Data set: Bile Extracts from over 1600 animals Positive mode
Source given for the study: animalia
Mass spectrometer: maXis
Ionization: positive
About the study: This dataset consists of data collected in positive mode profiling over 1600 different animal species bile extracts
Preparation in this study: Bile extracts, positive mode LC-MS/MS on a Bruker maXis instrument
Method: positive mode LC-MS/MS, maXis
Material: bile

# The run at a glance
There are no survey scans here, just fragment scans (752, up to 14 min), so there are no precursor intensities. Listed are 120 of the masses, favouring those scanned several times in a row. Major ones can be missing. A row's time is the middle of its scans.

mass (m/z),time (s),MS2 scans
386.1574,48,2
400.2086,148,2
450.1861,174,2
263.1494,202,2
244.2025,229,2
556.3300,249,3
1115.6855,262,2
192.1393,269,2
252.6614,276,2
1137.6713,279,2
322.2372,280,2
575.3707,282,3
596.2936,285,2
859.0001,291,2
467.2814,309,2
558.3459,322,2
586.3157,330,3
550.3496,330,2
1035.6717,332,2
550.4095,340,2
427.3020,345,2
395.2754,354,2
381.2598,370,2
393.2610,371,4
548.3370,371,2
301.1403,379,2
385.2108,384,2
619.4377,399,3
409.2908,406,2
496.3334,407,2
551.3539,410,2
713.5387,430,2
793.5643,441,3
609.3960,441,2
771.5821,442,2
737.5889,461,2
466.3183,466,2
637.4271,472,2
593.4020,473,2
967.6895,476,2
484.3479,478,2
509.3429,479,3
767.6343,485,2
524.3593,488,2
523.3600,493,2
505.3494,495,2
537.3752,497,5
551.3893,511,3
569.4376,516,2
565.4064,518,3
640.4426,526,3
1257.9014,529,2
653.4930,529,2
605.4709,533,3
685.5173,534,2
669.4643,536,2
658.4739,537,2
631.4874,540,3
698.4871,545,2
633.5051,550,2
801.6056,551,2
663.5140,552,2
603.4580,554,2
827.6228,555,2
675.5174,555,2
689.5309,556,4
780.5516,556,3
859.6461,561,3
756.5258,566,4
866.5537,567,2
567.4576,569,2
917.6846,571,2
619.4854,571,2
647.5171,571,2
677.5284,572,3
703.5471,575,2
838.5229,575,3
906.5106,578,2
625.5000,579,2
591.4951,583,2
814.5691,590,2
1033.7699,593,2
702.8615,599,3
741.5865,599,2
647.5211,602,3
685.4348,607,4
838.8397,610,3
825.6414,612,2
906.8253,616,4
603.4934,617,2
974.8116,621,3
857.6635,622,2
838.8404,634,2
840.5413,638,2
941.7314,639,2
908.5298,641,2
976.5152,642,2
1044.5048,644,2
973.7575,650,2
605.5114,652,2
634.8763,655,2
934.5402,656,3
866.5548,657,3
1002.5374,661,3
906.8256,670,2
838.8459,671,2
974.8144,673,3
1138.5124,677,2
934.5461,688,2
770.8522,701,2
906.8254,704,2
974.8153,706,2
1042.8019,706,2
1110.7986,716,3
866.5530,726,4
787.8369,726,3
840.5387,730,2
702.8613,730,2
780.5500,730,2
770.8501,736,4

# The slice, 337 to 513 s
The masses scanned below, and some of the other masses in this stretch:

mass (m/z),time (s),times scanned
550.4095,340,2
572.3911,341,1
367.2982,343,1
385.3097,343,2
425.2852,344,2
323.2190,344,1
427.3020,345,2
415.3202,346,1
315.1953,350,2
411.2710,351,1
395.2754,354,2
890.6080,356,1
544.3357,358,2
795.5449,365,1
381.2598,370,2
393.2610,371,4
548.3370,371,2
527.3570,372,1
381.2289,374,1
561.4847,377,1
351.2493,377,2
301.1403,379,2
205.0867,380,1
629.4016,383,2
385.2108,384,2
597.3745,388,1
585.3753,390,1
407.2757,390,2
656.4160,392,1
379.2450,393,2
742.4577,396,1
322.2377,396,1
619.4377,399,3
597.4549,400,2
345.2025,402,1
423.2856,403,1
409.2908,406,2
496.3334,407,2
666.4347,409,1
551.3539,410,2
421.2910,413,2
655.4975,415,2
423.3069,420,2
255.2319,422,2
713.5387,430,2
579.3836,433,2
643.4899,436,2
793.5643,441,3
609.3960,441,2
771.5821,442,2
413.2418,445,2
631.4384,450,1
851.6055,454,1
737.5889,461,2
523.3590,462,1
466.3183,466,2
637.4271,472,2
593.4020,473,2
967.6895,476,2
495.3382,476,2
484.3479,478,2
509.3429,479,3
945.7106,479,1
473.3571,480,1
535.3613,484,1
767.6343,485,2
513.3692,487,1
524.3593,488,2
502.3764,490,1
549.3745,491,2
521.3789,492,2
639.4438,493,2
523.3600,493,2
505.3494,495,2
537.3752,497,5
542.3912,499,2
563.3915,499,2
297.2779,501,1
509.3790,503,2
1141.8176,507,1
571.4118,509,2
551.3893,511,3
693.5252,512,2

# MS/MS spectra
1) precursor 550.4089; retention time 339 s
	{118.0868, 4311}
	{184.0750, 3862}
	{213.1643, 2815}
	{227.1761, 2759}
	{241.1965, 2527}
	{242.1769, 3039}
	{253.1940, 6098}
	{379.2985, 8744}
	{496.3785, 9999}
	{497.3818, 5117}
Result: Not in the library, but it fragments like Val-CA (CC(C)C(NC(=O)CCC(C)C1CCC2C3C(O)CC4CC(O)CCC4(C)C3CC(O)C12C)C(=O)O) offset by +42.0470 = +C3H6. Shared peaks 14, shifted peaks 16. Formula C32H55NO6, [M+H]+. The scaffold is a hypothesis.

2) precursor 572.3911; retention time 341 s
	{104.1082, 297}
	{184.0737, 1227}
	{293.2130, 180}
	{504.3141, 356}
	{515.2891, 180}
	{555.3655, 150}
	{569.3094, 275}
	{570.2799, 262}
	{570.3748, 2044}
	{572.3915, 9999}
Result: Elutes with scan 1, and the two masses fit one molecule, C32H55NO6, as [M+H]+ there and [M+Na]+ here. From this scan alone: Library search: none. Candidate ion formulas, none certain: C29H54N3O8+, score 0.09. By mass alone: 104.1082 C5H14NO+.

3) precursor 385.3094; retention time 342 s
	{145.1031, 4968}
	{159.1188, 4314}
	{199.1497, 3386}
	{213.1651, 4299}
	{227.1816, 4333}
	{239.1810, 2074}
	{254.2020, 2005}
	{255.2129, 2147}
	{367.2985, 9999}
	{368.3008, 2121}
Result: Composition C26H41O2+; not identified further. A better scan would help confirm this.

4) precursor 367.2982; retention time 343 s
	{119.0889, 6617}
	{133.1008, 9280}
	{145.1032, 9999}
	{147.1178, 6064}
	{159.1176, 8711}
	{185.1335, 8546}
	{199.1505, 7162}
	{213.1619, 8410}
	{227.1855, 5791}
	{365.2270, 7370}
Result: Ion formula probably C21H39N2O3+. May be an in-source fragment.

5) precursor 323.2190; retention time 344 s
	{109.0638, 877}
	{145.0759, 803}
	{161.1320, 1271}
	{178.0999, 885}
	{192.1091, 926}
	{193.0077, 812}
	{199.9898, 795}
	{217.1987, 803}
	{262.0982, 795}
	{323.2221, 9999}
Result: Ion formula probably C19H31O4+. A better scan would help confirm this.

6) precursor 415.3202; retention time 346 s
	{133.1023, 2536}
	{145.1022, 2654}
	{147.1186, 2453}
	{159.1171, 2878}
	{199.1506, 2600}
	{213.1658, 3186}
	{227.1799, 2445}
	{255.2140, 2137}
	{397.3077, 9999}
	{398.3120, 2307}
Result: trihydroxycholestanoic acid, C27H46O5, [M+H-2H2O]+, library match (level 2). SMILES CC(CCCC(C)C1CCC2C3C(O)CC4CC(O)CCC4(C)C3CC(O)C12C)C(=O)O

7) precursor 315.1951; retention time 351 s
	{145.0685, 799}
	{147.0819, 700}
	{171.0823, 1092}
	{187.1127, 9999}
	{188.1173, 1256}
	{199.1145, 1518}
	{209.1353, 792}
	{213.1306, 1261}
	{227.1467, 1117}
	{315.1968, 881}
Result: Ion formula probably C18H28NaO3+. Another ion of the same compound would help confirm this.

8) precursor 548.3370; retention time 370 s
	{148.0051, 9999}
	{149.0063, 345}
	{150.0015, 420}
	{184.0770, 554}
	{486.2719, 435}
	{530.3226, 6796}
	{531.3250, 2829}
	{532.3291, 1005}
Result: Ion formula probably C27H51NO8P+. A better scan would help confirm this. Much of the strong signal is not assigned to this ion.

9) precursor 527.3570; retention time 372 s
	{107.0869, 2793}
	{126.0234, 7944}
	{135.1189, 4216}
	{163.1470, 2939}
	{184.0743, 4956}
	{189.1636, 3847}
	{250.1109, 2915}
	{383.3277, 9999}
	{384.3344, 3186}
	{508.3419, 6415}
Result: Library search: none. Formula: undetermined. By mass alone: 107.0869 C8H11+.

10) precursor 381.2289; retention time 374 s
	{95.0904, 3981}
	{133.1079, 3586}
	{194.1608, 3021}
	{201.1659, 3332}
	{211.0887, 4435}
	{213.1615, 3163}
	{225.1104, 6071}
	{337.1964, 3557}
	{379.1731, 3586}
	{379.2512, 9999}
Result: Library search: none. Formula: undetermined. Mass differences fit C6H12O6 to 201.1659.

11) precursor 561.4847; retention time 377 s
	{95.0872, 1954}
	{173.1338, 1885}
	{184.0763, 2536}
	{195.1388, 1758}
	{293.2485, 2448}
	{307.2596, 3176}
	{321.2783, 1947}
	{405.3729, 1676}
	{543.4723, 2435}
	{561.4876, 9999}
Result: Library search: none. Formula: undetermined. Mass differences fit H2O to 543.4723.

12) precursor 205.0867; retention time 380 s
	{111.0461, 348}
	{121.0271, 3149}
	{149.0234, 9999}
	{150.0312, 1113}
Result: Assigned product ions: 149.0234 C8H5O3+, 121.0271 C7H5O2+. Composition C12H13O3+; not identified further.
Possible structures for C12H14O4 [M+H-H2O]+ (probability): Monobutyl phthalate, CCCCOC(=O)c1ccccc1C(=O)O: 0.42; not listed: 0.58

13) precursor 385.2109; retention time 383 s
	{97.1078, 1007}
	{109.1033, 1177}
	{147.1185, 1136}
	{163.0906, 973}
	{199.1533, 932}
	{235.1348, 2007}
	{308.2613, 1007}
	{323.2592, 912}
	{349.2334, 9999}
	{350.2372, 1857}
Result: C19H35ClNaO4+; most likely C19H35ClO4 as [M+Na]+. No structure assigned. A better scan would help confirm this.

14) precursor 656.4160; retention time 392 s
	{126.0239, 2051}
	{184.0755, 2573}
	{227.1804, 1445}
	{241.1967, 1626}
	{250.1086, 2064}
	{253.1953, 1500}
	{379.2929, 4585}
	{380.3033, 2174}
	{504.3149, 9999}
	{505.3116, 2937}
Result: Ion formula probably C36H59NNaO8+. Another ion of the same compound would help confirm this.

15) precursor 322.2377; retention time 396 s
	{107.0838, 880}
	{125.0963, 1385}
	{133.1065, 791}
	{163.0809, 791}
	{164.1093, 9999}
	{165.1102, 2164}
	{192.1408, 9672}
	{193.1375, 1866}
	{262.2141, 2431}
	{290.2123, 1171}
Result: Ion formula probably C19H32NO3+. A better scan would help confirm this. Much of the strong signal is not assigned to this ion.

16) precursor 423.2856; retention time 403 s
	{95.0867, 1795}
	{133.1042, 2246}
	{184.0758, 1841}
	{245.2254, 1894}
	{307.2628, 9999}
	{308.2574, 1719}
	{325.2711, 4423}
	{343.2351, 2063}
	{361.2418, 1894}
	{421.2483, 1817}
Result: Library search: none. Formula: undetermined. By mass alone: 95.0867 C7H11+.

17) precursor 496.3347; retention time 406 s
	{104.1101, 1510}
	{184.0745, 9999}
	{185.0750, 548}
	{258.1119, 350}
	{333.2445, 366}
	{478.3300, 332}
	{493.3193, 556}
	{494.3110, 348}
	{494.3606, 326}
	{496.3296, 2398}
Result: Composition C24H51NO7P+; not identified further.

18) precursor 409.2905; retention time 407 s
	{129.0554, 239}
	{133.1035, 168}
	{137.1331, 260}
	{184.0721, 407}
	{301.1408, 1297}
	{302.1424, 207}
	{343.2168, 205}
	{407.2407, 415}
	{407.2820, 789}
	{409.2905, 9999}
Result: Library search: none. Formula: undetermined. By mass alone: 137.1331 C10H17+.

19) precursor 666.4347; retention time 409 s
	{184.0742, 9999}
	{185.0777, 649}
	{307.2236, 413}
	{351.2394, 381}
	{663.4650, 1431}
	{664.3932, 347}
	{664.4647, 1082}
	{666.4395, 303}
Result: Probably PC 25:1;O2, C33H64NO10P, as [M+H]+.

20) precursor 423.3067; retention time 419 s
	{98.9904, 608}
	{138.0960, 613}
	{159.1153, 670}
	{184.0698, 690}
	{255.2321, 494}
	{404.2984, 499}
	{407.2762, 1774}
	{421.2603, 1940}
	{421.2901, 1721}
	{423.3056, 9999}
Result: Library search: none. Formula: undetermined.

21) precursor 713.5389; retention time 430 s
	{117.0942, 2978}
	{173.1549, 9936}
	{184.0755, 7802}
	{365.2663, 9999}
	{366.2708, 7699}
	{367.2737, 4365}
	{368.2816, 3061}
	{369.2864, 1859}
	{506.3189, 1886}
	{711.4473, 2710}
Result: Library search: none. Formula: undetermined. By mass alone: 173.1549 C10H21O2+.

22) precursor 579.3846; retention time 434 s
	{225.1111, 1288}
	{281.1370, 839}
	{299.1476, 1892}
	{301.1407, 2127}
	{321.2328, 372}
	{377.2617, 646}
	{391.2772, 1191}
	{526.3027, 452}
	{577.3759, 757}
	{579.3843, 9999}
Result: Ion formula probably C33H55O8+. Another ion of the same compound would help confirm this.

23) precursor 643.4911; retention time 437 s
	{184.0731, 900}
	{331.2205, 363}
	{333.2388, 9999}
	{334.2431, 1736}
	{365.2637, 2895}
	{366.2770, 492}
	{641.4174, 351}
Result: Composition C38H68NaO6+; not identified further. Another ion of the same compound would help confirm this.

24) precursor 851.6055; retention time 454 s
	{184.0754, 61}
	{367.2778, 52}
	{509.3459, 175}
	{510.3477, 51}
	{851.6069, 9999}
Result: Ion formula probably C48H85NO9P+. What was isolated is the M+1 isotope of that ion.

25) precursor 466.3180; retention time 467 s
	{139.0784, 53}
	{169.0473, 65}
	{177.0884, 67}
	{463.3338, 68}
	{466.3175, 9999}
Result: Ion formula probably C26H44NO6+. A better scan would help confirm this.

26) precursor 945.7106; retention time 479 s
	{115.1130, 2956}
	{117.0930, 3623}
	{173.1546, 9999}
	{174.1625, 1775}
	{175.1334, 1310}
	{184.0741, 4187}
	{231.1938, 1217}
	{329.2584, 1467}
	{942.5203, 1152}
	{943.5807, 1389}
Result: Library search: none. Formula: undetermined. By mass alone: 173.1546 C10H21O2+, 115.1130 C7H15O+.

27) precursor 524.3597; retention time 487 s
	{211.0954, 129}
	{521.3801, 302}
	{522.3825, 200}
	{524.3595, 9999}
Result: Ion formula probably C28H52NaO7+. What was isolated is the M+1 isotope of that ion.

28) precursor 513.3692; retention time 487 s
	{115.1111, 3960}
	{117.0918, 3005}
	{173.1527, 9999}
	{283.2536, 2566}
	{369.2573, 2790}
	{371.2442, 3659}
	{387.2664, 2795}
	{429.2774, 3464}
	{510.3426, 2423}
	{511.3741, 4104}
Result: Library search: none. Formula: undetermined.

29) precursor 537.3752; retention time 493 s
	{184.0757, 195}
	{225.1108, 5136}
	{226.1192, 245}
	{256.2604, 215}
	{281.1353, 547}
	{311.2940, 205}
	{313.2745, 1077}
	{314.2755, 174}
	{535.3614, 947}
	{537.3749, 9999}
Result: Ion formula probably C29H54NaO7+.

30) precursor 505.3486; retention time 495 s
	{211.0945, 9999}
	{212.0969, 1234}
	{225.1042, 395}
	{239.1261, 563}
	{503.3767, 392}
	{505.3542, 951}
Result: Ion formula probably C28H50NaO6+. Another ion of the same compound would help confirm this.

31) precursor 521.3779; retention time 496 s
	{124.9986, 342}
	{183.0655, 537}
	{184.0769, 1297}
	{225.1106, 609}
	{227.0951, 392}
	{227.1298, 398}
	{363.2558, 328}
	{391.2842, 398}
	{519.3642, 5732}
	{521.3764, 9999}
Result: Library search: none. Candidate ion formulas, none certain: C26H53N2O8+, score 0.11.

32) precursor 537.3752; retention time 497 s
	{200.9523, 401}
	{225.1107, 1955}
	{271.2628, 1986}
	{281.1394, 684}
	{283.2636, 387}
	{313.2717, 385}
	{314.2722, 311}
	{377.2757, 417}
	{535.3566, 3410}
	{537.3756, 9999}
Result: Composition C29H54NaO7+; not identified further. Likely class: Glycerolipids. A better scan would help confirm this.

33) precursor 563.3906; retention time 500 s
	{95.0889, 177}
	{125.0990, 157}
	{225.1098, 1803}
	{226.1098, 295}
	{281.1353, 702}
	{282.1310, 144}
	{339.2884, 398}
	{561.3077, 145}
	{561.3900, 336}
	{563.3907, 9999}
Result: C31H56NaO7+; most likely C31H56O7 as [M+Na]+. No structure assigned. A better scan would help confirm this.

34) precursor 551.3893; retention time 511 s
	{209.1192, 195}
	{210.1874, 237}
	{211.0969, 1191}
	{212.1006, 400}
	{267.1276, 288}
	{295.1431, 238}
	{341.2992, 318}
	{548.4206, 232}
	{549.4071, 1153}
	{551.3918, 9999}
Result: Ion formula probably C30H56NaO7+. Another ion of the same compound would help confirm this.

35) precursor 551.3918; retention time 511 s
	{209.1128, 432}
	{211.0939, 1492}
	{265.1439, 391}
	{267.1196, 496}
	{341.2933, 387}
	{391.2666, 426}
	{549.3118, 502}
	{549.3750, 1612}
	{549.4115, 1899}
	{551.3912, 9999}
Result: Ion formula probably C30H56NaO7+. Another ion of the same compound would help confirm this.

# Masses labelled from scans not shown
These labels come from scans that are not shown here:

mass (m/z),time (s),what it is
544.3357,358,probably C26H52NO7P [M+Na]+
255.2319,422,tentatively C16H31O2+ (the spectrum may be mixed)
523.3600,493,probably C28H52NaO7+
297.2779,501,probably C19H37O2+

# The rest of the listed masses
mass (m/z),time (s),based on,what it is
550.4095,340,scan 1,probably C32H55NO6 [M+H]+
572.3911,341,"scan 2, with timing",probably [M+Na]+ of the molecule that gives 550.4095 (C32H55NO6)
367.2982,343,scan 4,tentatively C21H39N2O3+
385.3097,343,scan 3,probably C26H41O2+
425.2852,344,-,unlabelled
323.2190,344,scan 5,tentatively C19H31O4+
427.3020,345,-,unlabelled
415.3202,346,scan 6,"putatively trihydroxycholestanoic acid, C27H46O5 [M+H-2H2O]+"
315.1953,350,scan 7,tentatively C18H28NaO3+
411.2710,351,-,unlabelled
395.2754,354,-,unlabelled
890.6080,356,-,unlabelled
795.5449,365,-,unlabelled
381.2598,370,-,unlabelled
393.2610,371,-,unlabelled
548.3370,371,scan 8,tentatively C27H51NO8P+ (the spectrum may be mixed)
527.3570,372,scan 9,unlabelled
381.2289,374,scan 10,unlabelled
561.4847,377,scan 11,unlabelled
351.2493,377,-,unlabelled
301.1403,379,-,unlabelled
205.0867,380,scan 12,C12H13O3+
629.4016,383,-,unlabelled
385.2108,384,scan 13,probably C19H35ClO4 [M+Na]+
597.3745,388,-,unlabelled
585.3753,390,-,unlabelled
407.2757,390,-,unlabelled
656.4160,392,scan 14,tentatively C36H59NNaO8+
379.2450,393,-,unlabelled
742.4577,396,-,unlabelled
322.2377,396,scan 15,tentatively C19H32NO3+ (the spectrum may be mixed)
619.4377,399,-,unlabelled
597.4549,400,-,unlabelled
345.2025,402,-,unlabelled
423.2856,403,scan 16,unlabelled
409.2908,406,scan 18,unlabelled
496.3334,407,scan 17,C24H51NO7P+
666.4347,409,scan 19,"likely PC 25:1;O2, C33H64NO10P [M+H]+"
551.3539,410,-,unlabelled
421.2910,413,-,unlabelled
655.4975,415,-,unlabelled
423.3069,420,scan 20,unlabelled
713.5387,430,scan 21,unlabelled
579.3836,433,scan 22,tentatively C33H55O8+
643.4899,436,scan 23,probably C38H68NaO6+
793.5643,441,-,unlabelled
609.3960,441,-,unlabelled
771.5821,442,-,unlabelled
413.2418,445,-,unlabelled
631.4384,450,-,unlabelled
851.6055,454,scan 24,perhaps an isotope peak of C48H85NO9P+
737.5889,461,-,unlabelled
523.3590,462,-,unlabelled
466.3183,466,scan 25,tentatively C26H44NO6+
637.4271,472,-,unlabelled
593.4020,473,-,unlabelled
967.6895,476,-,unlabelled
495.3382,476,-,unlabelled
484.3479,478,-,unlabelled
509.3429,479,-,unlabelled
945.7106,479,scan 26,unlabelled
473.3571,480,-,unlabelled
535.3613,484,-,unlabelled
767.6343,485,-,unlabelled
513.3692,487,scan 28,unlabelled
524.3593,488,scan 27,perhaps an isotope peak of C28H52NaO7+
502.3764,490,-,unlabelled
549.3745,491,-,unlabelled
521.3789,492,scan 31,unlabelled
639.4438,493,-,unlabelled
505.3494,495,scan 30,tentatively C28H50NaO6+
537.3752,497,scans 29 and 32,tentatively C29H54NaO7+
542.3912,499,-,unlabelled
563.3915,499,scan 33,probably C31H56O7 [M+Na]+
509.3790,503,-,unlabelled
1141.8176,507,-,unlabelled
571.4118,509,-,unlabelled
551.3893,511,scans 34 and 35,tentatively C30H56NaO7+
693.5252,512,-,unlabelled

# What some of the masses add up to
- At 340 s, 2 masses probably come from one molecule, C32H55NO6: 550.4095 [M+H]+ and 572.3911 [M+Na]+.